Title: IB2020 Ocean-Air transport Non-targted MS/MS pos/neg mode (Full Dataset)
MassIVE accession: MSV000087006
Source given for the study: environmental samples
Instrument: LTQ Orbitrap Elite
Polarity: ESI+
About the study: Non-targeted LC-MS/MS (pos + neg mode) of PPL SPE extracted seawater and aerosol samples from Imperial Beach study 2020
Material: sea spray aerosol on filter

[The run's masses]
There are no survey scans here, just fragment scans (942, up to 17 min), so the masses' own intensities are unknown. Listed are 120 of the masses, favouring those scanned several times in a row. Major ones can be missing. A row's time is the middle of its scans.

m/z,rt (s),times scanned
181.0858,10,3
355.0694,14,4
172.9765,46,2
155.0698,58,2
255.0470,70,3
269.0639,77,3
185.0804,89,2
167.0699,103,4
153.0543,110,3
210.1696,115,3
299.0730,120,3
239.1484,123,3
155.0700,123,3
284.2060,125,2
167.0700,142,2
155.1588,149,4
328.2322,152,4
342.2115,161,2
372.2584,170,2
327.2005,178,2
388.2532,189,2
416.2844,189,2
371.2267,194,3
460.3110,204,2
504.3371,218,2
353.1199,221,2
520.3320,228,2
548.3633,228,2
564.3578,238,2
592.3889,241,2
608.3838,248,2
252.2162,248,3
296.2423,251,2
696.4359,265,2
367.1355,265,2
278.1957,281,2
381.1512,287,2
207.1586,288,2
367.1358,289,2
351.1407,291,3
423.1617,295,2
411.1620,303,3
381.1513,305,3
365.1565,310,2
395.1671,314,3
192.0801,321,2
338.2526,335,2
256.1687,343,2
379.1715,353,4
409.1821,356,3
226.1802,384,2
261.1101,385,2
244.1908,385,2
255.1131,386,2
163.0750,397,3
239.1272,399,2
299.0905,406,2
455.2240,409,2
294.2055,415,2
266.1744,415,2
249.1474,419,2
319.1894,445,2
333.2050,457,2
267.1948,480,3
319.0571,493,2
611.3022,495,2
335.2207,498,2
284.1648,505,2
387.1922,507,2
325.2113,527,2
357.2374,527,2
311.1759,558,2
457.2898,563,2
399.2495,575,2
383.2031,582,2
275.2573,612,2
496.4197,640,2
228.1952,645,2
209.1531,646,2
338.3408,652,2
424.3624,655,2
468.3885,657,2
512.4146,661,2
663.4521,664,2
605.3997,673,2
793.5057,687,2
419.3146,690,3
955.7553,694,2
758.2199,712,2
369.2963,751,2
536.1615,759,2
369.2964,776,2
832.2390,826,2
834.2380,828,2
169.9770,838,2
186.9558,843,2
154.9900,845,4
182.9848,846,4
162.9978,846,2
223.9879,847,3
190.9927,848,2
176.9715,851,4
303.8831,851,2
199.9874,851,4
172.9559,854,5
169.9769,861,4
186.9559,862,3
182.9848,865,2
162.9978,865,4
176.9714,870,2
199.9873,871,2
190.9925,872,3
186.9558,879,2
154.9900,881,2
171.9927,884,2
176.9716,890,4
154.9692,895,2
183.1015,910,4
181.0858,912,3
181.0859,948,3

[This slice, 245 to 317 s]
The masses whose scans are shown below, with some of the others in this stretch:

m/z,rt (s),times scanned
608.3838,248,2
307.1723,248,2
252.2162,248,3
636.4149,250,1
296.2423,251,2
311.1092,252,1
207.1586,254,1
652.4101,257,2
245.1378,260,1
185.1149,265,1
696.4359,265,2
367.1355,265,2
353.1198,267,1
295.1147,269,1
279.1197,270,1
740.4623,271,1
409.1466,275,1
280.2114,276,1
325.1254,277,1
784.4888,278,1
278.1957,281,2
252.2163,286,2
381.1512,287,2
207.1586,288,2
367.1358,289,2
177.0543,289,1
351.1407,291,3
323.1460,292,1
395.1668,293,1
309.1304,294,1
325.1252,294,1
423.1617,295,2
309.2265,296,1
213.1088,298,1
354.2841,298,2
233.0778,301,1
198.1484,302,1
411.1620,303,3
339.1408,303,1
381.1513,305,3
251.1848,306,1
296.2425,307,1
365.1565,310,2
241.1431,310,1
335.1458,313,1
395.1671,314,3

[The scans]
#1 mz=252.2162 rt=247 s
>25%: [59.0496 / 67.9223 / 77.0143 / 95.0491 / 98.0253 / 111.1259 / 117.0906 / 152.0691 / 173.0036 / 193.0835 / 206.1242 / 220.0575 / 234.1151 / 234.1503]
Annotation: Best ion formula, uncertain: C12H30NO4+. A better scan would help confirm this.

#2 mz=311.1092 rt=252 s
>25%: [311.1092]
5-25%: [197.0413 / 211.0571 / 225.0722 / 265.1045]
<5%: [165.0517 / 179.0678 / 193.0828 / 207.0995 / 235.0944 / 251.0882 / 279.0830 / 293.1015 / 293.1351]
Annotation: Best ion formula, uncertain: C13H20NaO7+.
Peak formulas, by exact mass: 165.0517 = C7H10NaO3+ | 179.0678 = C8H12NaO3+ | 193.0828 = C9H14NaO3+ | 197.0413 = C7H10NaO5+ | 211.0571 = C8H12NaO5+ | 225.0722 = C9H14NaO5+ | 251.0882 = C11H16NaO5+ | 265.1045 = C12H18NaO5+ | 279.0830 = C12H16NaO6+ | 311.1092 = C13H20NaO7+ precursor

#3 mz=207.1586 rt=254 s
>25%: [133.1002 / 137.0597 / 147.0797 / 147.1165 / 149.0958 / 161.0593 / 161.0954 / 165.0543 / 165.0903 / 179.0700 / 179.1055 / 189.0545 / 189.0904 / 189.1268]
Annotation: Composition C10H23O4+; not identified further. A better scan would help confirm this.

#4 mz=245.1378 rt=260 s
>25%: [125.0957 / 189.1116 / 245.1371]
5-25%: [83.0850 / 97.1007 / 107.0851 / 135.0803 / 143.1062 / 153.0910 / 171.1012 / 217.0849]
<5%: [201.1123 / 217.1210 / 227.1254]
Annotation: Composition C12H21O5+; not identified further.
Peak formulas, by exact mass: 83.0850 = C6H11+ | 97.1007 = C7H13+ | 107.0851 = C8H11+ | 125.0957 = C8H13O+ | 135.0803 = C9H11O+ | 143.1062 = C8H15O2+ | 153.0910 = C9H13O2+ | 171.1012 = C9H15O3+ | 189.1116 = C9H17O4+ | 201.1123 = C10H17O4+ | 245.1371 = C12H21O5+ precursor

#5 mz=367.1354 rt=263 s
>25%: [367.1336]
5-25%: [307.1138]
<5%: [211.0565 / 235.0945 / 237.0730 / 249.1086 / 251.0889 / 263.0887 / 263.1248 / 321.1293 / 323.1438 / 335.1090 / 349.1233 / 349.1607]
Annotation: C16H24NaO8+; most likely C16H24O8 as [M+Na]+. No structure assigned.
Peak formulas, by exact mass: 211.0565 = C8H12NaO5+ | 237.0730 = C10H14NaO5+ | 249.1086 = C12H18NaO4+ | 251.0889 = C11H16NaO5+ | 263.0887 = C12H16NaO5+ | 263.1248 = C13H20NaO4+ | 307.1138 = C14H20NaO6+ | 321.1293 = C15H22NaO6+ | 335.1090 = C15H20NaO7+ | 367.1336 = C16H24NaO8+ precursor

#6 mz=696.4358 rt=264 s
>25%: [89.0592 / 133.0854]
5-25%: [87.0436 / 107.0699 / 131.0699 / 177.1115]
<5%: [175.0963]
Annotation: Likely HO-PEG15-OH, OCCOCCOCCOCCOCCOCCOCCOCCOCCOCCOCCOCCOCCOCCOCCO (C30H62O16, [M+NH4]+). Class: Organooxygen compounds.
Candidates for C30H62O16 [M+NH4]+, with the chance of each: 0.89 HO-PEG15-OH, OCCOCCOCCOCCOCCOCCOCCOCCOCCOCCOCCOCCOCCOCCOCCO | 0.11 something else
Peak formulas, by exact mass: 87.0436 = C4H7O2+ | 89.0592 = C4H9O2+ (piece *CCOCCO) | 107.0699 = C4H11O3+ (piece *OCCOCCO) | 131.0699 = C6H11O3+ | 133.0854 = C6H13O3+ (piece *CCOCCOCCO) | 177.1115 = C8H17O4+ (piece *CCOCCOCCOCCO)

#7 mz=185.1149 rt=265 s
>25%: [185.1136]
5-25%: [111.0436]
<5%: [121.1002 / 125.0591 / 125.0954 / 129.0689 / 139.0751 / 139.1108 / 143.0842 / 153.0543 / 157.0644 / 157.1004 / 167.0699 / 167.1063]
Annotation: Small ions: 167.1063 C10H15O2+, 139.1108 C9H15O+, 139.0751 C8H11O2+, 125.0954 C8H13O+, 125.0591 C7H9O2+, 111.0436 C6H7O2+.

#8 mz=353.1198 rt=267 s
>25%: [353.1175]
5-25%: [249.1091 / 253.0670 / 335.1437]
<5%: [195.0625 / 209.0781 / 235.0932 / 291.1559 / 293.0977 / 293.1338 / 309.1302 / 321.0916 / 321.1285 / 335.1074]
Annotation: C15H22NaO8+; most likely C15H22O8 as [M+Na]+. No structure assigned.
Peak formulas, by exact mass: 195.0625 = C8H12NaO4+ | 209.0781 = C9H14NaO4+ | 235.0932 = C11H16NaO4+ | 249.1091 = C12H18NaO4+ | 253.0670 = C10H14NaO6+ | 293.0977 = C13H18NaO6+ | 309.1302 = C14H22NaO6+ | 353.1175 = C15H22NaO8+ precursor

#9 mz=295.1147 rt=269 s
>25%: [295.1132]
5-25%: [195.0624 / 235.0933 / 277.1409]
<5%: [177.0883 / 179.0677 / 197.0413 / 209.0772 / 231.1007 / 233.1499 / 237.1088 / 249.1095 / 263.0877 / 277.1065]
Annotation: Best ion formula, uncertain: C13H20NaO6+.
Peak formulas, by exact mass: 177.0883 = C9H14NaO2+ | 179.0677 = C8H12NaO3+ | 195.0624 = C8H12NaO4+ | 197.0413 = C7H10NaO5+ | 209.0772 = C9H14NaO4+ | 235.0933 = C11H16NaO4+ | 237.1088 = C11H18NaO4+ | 249.1095 = C12H18NaO4+ | 263.0877 = C12H16NaO5+ | 295.1132 = C13H20NaO6+ precursor

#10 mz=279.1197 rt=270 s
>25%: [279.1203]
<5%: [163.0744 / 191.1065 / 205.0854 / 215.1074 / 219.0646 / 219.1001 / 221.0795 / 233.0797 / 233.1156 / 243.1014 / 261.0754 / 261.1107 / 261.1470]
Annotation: Best ion formula, uncertain: C13H20NaO5+. A better scan would help confirm this.

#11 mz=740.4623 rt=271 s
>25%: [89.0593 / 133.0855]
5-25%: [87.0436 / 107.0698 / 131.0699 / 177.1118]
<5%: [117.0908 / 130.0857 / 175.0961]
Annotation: Likely HO-PEG16-OH, OCCOCCOCCOCCOCCOCCOCCOCCOCCOCCOCCOCCOCCOCCOCCOCCO (C32H66O17, [M+NH4]+). Class: Organooxygen compounds.
Candidates for C32H66O17 [M+NH4]+, with the chance of each: 0.84 HO-PEG16-OH, OCCOCCOCCOCCOCCOCCOCCOCCOCCOCCOCCOCCOCCOCCOCCOCCO | 0.16 something else
Peak formulas, by exact mass: 87.0436 = C4H7O2+ | 89.0593 = C4H9O2+ (piece *CCOCCO) | 107.0698 = C4H11O3+ (piece *OCCOCCO) | 131.0699 = C6H11O3+ | 133.0855 = C6H13O3+ (piece *CCOCCOCCO) | 175.0961 = C8H15O4+ | 177.1118 = C8H17O4+ (piece *CCOCCOCCOCCO)

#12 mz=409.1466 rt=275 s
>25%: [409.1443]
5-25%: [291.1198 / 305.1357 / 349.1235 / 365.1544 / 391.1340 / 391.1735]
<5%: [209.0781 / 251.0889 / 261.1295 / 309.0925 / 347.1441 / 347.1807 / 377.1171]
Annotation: C18H26NaO9+; most likely C18H26O9 as [M+Na]+. No structure assigned.
Peak formulas, by exact mass: 209.0781 = C9H14NaO4+ | 251.0889 = C11H16NaO5+ | 261.1295 = C10H22NaO6+ | 291.1198 = C14H20NaO5+ | 305.1357 = C15H22NaO5+ | 309.0925 = C13H18NaO7+ | 349.1235 = C16H22NaO7+ | 391.1340 = C18H24NaO8+ | 409.1443 = C18H26NaO9+ precursor

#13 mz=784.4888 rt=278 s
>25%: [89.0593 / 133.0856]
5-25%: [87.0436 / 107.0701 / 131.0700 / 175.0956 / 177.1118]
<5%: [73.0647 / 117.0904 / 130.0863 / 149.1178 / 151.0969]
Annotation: Likely HO-PEG17-OH, OCCOCCOCCOCCOCCOCCOCCOCCOCCOCCOCCOCCOCCOCCOCCOCCOCCO (C34H70O18, [M+NH4]+). Class: Organooxygen compounds.
Candidates for C34H70O18 [M+NH4]+, with the chance of each: 0.87 HO-PEG17-OH, OCCOCCOCCOCCOCCOCCOCCOCCOCCOCCOCCOCCOCCOCCOCCOCCOCCO | 0.13 something else
Peak formulas, by exact mass: 87.0436 = C4H7O2+ | 89.0593 = C4H9O2+ (piece *CCOCCO) | 107.0701 = C4H11O3+ (piece *OCCOCCO) | 131.0700 = C6H11O3+ | 133.0856 = C6H13O3+ (piece *CCOCCOCCO) | 175.0956 = C8H15O4+ | 177.1118 = C8H17O4+ (piece *CCOCCOCCOCCO)

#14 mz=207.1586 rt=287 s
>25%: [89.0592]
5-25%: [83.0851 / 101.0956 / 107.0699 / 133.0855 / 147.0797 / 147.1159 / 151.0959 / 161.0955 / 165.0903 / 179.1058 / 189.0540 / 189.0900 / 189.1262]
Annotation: [M+H]+ of C10H22O4; best candidate, uncertain: Triethylene glycol monobutyl ether, CCCCOCCOCCOCCO. Class: Organooxygen compounds.
Candidates for C10H22O4 [M+H]+, with the chance of each: 0.64 Triethylene glycol monobutyl ether, CCCCOCCOCCOCCO | 0.36 something else
Peak formulas, by exact mass: 83.0851 = C6H11+ | 89.0592 = C4H9O2+ | 101.0956 = C6H13O+ | 107.0699 = C4H11O3+ | 133.0855 = C6H13O3+ | 151.0959 = C6H15O4+

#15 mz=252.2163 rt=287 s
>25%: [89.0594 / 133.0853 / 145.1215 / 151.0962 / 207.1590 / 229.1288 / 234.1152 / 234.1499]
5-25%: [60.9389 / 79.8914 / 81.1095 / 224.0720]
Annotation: C12H30NO4+; most likely C12H26O4 as [M+NH4]+. No structure assigned. Class: Organooxygen compounds.
Peak formulas, by exact mass: 89.0594 = C4H9O2+ | 133.0853 = C6H13O3+ | 151.0962 = C6H15O4+ | 207.1590 = C10H23O4+

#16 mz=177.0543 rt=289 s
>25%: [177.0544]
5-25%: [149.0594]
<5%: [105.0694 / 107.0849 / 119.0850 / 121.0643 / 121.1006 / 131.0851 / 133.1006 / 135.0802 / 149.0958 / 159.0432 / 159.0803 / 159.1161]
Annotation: Best ion formula, uncertain: C10H9O3+. This spectrum alone may not be enough to confirm it.

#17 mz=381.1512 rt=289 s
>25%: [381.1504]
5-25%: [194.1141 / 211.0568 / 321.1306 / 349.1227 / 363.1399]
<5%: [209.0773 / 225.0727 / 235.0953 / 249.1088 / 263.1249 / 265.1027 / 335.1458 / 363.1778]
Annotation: C17H26NaO8+; most likely C17H26O8 as [M+Na]+. No structure assigned.
Peak formulas, by exact mass: 209.0773 = C9H14NaO4+ | 211.0568 = C8H12NaO5+ | 225.0727 = C9H14NaO5+ | 235.0953 = C13H15O4+ | 249.1088 = C12H18NaO4+ | 263.1249 = C13H20NaO4+ | 265.1027 = C12H18NaO5+ | 335.1458 = C16H24NaO6+ | 363.1399 = C17H24NaO7+ | 381.1504 = C17H26NaO8+ precursor

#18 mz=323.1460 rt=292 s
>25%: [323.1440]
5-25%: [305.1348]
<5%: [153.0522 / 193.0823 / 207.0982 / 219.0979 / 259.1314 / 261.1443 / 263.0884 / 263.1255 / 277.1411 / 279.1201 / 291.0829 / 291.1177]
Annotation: C15H24NaO6+; most likely C15H24O6 as [M+Na]+. No structure assigned. A better scan would help confirm this.
Peak formulas, by exact mass: 153.0522 = C6H10NaO3+ | 193.0823 = C9H14NaO3+ | 207.0982 = C10H16NaO3+ | 219.0979 = C11H16NaO3+ | 261.1443 = C14H22NaO3+ | 263.0884 = C12H16NaO5+ | 279.1201 = C13H20NaO5+ | 305.1348 = C15H22NaO5+ | 323.1440 = C15H24NaO6+ precursor

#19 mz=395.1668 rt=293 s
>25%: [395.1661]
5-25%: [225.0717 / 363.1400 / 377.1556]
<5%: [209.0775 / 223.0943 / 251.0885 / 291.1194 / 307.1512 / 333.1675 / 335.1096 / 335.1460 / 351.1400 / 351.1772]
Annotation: Best ion formula, uncertain: C18H28NaO8+.
Peak formulas, by exact mass: 209.0775 = C9H14NaO4+ | 225.0717 = C9H14NaO5+ | 251.0885 = C11H16NaO5+ | 291.1194 = C14H20NaO5+ | 307.1512 = C15H24NaO5+ | 335.1096 = C15H20NaO7+ | 335.1460 = C16H24NaO6+ | 351.1400 = C16H24NaO7+ | 351.1772 = C17H28NaO6+ | 363.1400 = C17H24NaO7+ | 377.1556 = C18H26NaO7+ | 395.1661 = C18H28NaO8+ precursor

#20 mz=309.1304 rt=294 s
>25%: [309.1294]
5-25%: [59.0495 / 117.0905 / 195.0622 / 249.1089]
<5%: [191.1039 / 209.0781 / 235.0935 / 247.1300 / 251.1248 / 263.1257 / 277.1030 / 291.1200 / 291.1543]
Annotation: C14H22NaO6+; most likely C14H22O6 as [M+Na]+. No structure assigned.
Peak formulas, by exact mass: 59.0495 = C3H7O+ | 117.0905 = C6H13O2+ | 191.1039 = C10H16NaO2+ | 195.0622 = C8H12NaO4+ | 209.0781 = C9H14NaO4+ | 235.0935 = C11H16NaO4+ | 247.1300 = C13H20NaO3+ | 249.1089 = C12H18NaO4+ | 251.1248 = C12H20NaO4+ | 277.1030 = C13H18NaO5+ | 291.1200 = C14H20NaO5+ | 309.1294 = C14H22NaO6+ precursor

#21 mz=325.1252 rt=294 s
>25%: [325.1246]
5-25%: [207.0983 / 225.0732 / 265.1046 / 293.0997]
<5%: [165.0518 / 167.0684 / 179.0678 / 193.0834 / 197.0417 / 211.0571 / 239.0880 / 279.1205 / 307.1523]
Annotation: Neutral losses: CH4O to 293.0997, C2H4O2 to 265.1046, C5H8O4 to 193.0834, C6H10O4 to 179.0678.

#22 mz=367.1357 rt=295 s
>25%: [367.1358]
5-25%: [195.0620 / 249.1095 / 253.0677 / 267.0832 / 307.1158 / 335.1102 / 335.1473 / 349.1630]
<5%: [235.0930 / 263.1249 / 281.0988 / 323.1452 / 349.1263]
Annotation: Composition C16H24NaO8+; not identified further.
Peak formulas, by exact mass: 195.0620 = C8H12NaO4+ | 235.0930 = C11H16NaO4+ | 249.1095 = C12H18NaO4+ | 253.0677 = C10H14NaO6+ | 263.1249 = C13H20NaO4+ | 267.0832 = C11H16NaO6+ | 281.0988 = C12H18NaO6+ | 307.1158 = C16H19O6+ | 323.1452 = C15H24NaO6+ | 367.1358 = C16H24NaO8+ precursor

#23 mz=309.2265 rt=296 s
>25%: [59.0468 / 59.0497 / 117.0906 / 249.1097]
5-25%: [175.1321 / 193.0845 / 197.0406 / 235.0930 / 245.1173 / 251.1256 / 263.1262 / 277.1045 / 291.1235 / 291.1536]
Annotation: Tentatively PPG (5), CC(O)COC(C)COC(C)COC(C)COC(C)CO or a related isomer (C15H32O6, [M+H]+). A better scan would help confirm this.
Candidates for C15H32O6 [M+H]+, with the chance of each: 0.47 PPG (5), CC(O)COC(C)COC(C)COC(C)COC(C)CO | 0.07 CC(O)COC(C)COCC(C)OCC(C)OCC(C)O | 0.03 CC(O)COCC(C)OC(C)COCC(C)OC(C)CO | 0.43 something else
Peak formulas, by exact mass: 59.0497 = C3H7O+ | 117.0906 = C6H13O2+ | 175.1321 = C9H19O3+

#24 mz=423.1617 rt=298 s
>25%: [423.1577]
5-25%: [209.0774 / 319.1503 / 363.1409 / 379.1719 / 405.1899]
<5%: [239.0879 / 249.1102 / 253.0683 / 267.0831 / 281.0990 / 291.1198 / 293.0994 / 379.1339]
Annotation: Neutral losses: CO2 to 379.1719, C2H4O2 to 363.1409, C5H8O4 to 291.1198.

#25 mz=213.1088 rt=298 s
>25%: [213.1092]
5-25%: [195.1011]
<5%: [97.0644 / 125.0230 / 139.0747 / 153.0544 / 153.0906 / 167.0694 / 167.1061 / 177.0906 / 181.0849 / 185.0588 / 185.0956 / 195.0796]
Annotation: Small ions: 153.0544 C8H9O3+, 139.0747 C8H11O2+.

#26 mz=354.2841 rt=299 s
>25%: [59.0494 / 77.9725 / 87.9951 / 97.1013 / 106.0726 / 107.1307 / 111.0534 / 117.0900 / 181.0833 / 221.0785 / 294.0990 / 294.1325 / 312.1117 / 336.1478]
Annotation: Composition C17H40NO6+; not identified further. A better scan would help confirm this.

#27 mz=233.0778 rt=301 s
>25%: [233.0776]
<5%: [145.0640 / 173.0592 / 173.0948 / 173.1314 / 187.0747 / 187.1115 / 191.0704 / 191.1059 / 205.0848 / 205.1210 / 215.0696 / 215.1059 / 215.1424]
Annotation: Composition C11H14NaO4+; not identified further. This ion alone may not settle the call.

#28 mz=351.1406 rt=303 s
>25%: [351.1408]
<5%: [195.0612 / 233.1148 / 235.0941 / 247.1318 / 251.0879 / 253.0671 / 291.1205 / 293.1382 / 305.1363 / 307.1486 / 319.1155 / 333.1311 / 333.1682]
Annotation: C16H24NaO7+; most likely C16H24O7 as [M+Na]+. No structure assigned.

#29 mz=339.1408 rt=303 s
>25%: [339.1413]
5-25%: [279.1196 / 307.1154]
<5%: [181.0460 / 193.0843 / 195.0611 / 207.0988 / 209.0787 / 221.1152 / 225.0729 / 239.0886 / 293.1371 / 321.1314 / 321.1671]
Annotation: C15H24NaO7+; most likely C15H24O7 as [M+Na]+. No structure assigned.
Peak formulas, by exact mass: 181.0460 = C7H10NaO4+ | 193.0843 = C11H13O3+ | 195.0611 = C8H12NaO4+ | 207.0988 = C10H16NaO3+ | 225.0729 = C9H14NaO5+ | 239.0886 = C10H16NaO5+ | 279.1196 = C13H20NaO5+ | 339.1413 = C15H24NaO7+ precursor

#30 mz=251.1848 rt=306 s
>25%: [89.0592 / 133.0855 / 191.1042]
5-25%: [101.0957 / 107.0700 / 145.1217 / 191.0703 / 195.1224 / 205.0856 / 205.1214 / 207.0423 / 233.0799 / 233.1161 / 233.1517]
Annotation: Tentatively Tetraethyleneglycol monobutyl ether, CCCCOCCOCCOCCOCCO or a related isomer (C12H26O5, [M+H]+). Class: Organooxygen compounds.
Candidates for C12H26O5 [M+H]+, with the chance of each: 0.35 Tetraethyleneglycol monobutyl ether, CCCCOCCOCCOCCOCCO | 0.65 something else
Peak formulas, by exact mass: 89.0592 = C4H9O2+ | 101.0957 = C6H13O+ | 107.0700 = C4H11O3+ | 133.0855 = C6H13O3+ | 145.1217 = C8H17O2+ | 195.1224 = C8H19O5+

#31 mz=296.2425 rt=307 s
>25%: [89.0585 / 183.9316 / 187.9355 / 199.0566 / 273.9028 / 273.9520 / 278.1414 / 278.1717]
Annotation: Composition C14H34NO5+; not identified further. A better scan would help confirm this.

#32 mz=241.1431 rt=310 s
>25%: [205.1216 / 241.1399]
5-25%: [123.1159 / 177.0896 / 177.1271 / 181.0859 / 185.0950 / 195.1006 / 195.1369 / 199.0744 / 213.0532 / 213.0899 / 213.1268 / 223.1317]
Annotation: Neutral losses: H2O to 223.1317, 2 H2O to 205.1216, CH2O2 to 195.1369, CH2O2 + H2O to 177.1271. Small ions: 123.1159 C9H15+.

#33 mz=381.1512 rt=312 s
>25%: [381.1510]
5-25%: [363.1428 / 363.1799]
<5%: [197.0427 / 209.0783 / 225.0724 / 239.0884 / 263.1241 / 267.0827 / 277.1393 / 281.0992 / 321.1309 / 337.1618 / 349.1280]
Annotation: C17H26NaO8+; most likely C17H26O8 as [M+Na]+. No structure assigned.
Peak formulas, by exact mass: 197.0427 = C9H9O5+ | 209.0783 = C9H14NaO4+ | 225.0724 = C9H14NaO5+ | 239.0884 = C10H16NaO5+ | 263.1241 = C13H20NaO4+ | 267.0827 = C11H16NaO6+ | 277.1393 = C14H22NaO4+ | 281.0992 = C12H18NaO6+ | 337.1618 = C16H26NaO6+ | 381.1510 = C17H26NaO8+ precursor

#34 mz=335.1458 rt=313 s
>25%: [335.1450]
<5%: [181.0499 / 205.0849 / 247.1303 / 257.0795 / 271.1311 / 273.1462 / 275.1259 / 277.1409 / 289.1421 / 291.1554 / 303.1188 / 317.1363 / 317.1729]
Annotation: Best ion formula, uncertain: C16H24NaO6+.

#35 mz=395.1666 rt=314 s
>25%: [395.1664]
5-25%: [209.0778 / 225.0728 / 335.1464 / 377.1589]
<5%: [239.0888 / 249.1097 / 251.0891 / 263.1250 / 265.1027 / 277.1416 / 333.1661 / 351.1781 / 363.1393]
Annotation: Best ion formula, uncertain: C18H28NaO8+.
Peak formulas, by exact mass: 209.0778 = C9H14NaO4+ | 225.0728 = C9H14NaO5+ | 239.0888 = C10H16NaO5+ | 263.1250 = C13H20NaO4+ | 265.1027 = C12H18NaO5+ | 277.1416 = C16H21O4+ | 333.1661 = C17H26NaO5+ | 363.1393 = C17H24NaO7+ | 395.1664 = C18H28NaO8+ precursor

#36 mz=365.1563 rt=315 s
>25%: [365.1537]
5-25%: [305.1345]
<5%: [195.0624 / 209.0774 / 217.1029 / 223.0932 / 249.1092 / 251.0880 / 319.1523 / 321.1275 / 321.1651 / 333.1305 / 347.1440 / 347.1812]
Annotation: C17H26NaO7+; most likely C17H26O7 as [M+Na]+. No structure assigned.
Peak formulas, by exact mass: 195.0624 = C8H12NaO4+ | 209.0774 = C9H14NaO4+ | 217.1029 = C8H18NaO5+ | 223.0932 = C10H16NaO4+ | 249.1092 = C12H18NaO4+ | 251.0880 = C11H16NaO5+ | 305.1345 = C15H22NaO5+ | 321.1651 = C16H26NaO5+ | 333.1305 = C16H22NaO6+ | 365.1537 = C17H26NaO7+ precursor

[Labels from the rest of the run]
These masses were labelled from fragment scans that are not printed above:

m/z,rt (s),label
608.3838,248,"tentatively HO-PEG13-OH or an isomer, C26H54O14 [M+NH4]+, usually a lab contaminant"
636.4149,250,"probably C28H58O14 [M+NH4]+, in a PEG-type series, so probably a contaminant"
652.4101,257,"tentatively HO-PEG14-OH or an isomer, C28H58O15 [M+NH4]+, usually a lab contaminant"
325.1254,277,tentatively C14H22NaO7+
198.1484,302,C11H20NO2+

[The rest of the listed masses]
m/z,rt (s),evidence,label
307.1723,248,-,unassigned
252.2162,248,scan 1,tentatively C12H30NO4+
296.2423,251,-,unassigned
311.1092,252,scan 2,tentatively C13H20NaO7+
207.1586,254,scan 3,probably C10H23O4+
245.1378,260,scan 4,C12H21O5+
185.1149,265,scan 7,unassigned
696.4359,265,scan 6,"likely HO-PEG15-OH, C30H62O16 [M+NH4]+, usually a lab contaminant"
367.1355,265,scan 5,probably C16H24O8 [M+Na]+
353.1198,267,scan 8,probably C15H22O8 [M+Na]+
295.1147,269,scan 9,tentatively C13H20NaO6+
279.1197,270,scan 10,tentatively C13H20NaO5+
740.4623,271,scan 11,"likely HO-PEG16-OH, C32H66O17 [M+NH4]+, usually a lab contaminant"
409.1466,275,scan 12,probably C18H26O9 [M+Na]+
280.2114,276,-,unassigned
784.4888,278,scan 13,"likely HO-PEG17-OH, C34H70O18 [M+NH4]+, usually a lab contaminant"
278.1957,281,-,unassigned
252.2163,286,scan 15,probably C12H26O4 [M+NH4]+
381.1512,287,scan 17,probably C17H26O8 [M+Na]+
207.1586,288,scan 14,"tentatively Triethylene glycol monobutyl ether, C10H22O4 [M+H]+, usually a lab contaminant"
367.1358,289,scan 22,C16H24NaO8+
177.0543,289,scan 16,tentatively C10H9O3+
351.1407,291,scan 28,probably C16H24O7 [M+Na]+
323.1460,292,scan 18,probably C15H24O6 [M+Na]+
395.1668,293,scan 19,tentatively C18H28NaO8+
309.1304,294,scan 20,probably C14H22O6 [M+Na]+
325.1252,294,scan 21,unassigned
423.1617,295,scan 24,unassigned
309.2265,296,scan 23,"tentatively PPG (5) or an isomer, C15H32O6 [M+H]+, usually a lab contaminant"
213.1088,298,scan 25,unassigned
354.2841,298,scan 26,probably C17H40NO6+
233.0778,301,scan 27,probably C11H14NaO4+
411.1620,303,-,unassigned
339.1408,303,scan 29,probably C15H24O7 [M+Na]+
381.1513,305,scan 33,probably C17H26O8 [M+Na]+
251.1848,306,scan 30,"tentatively Tetraethyleneglycol monobutyl ether or an isomer, C12H26O5 [M+H]+, usually a lab contaminant"
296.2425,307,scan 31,probably C14H34NO5+
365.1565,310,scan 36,probably C17H26O7 [M+Na]+
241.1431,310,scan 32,unassigned
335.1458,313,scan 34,tentatively C16H24NaO6+
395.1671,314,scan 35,tentatively C18H28NaO8+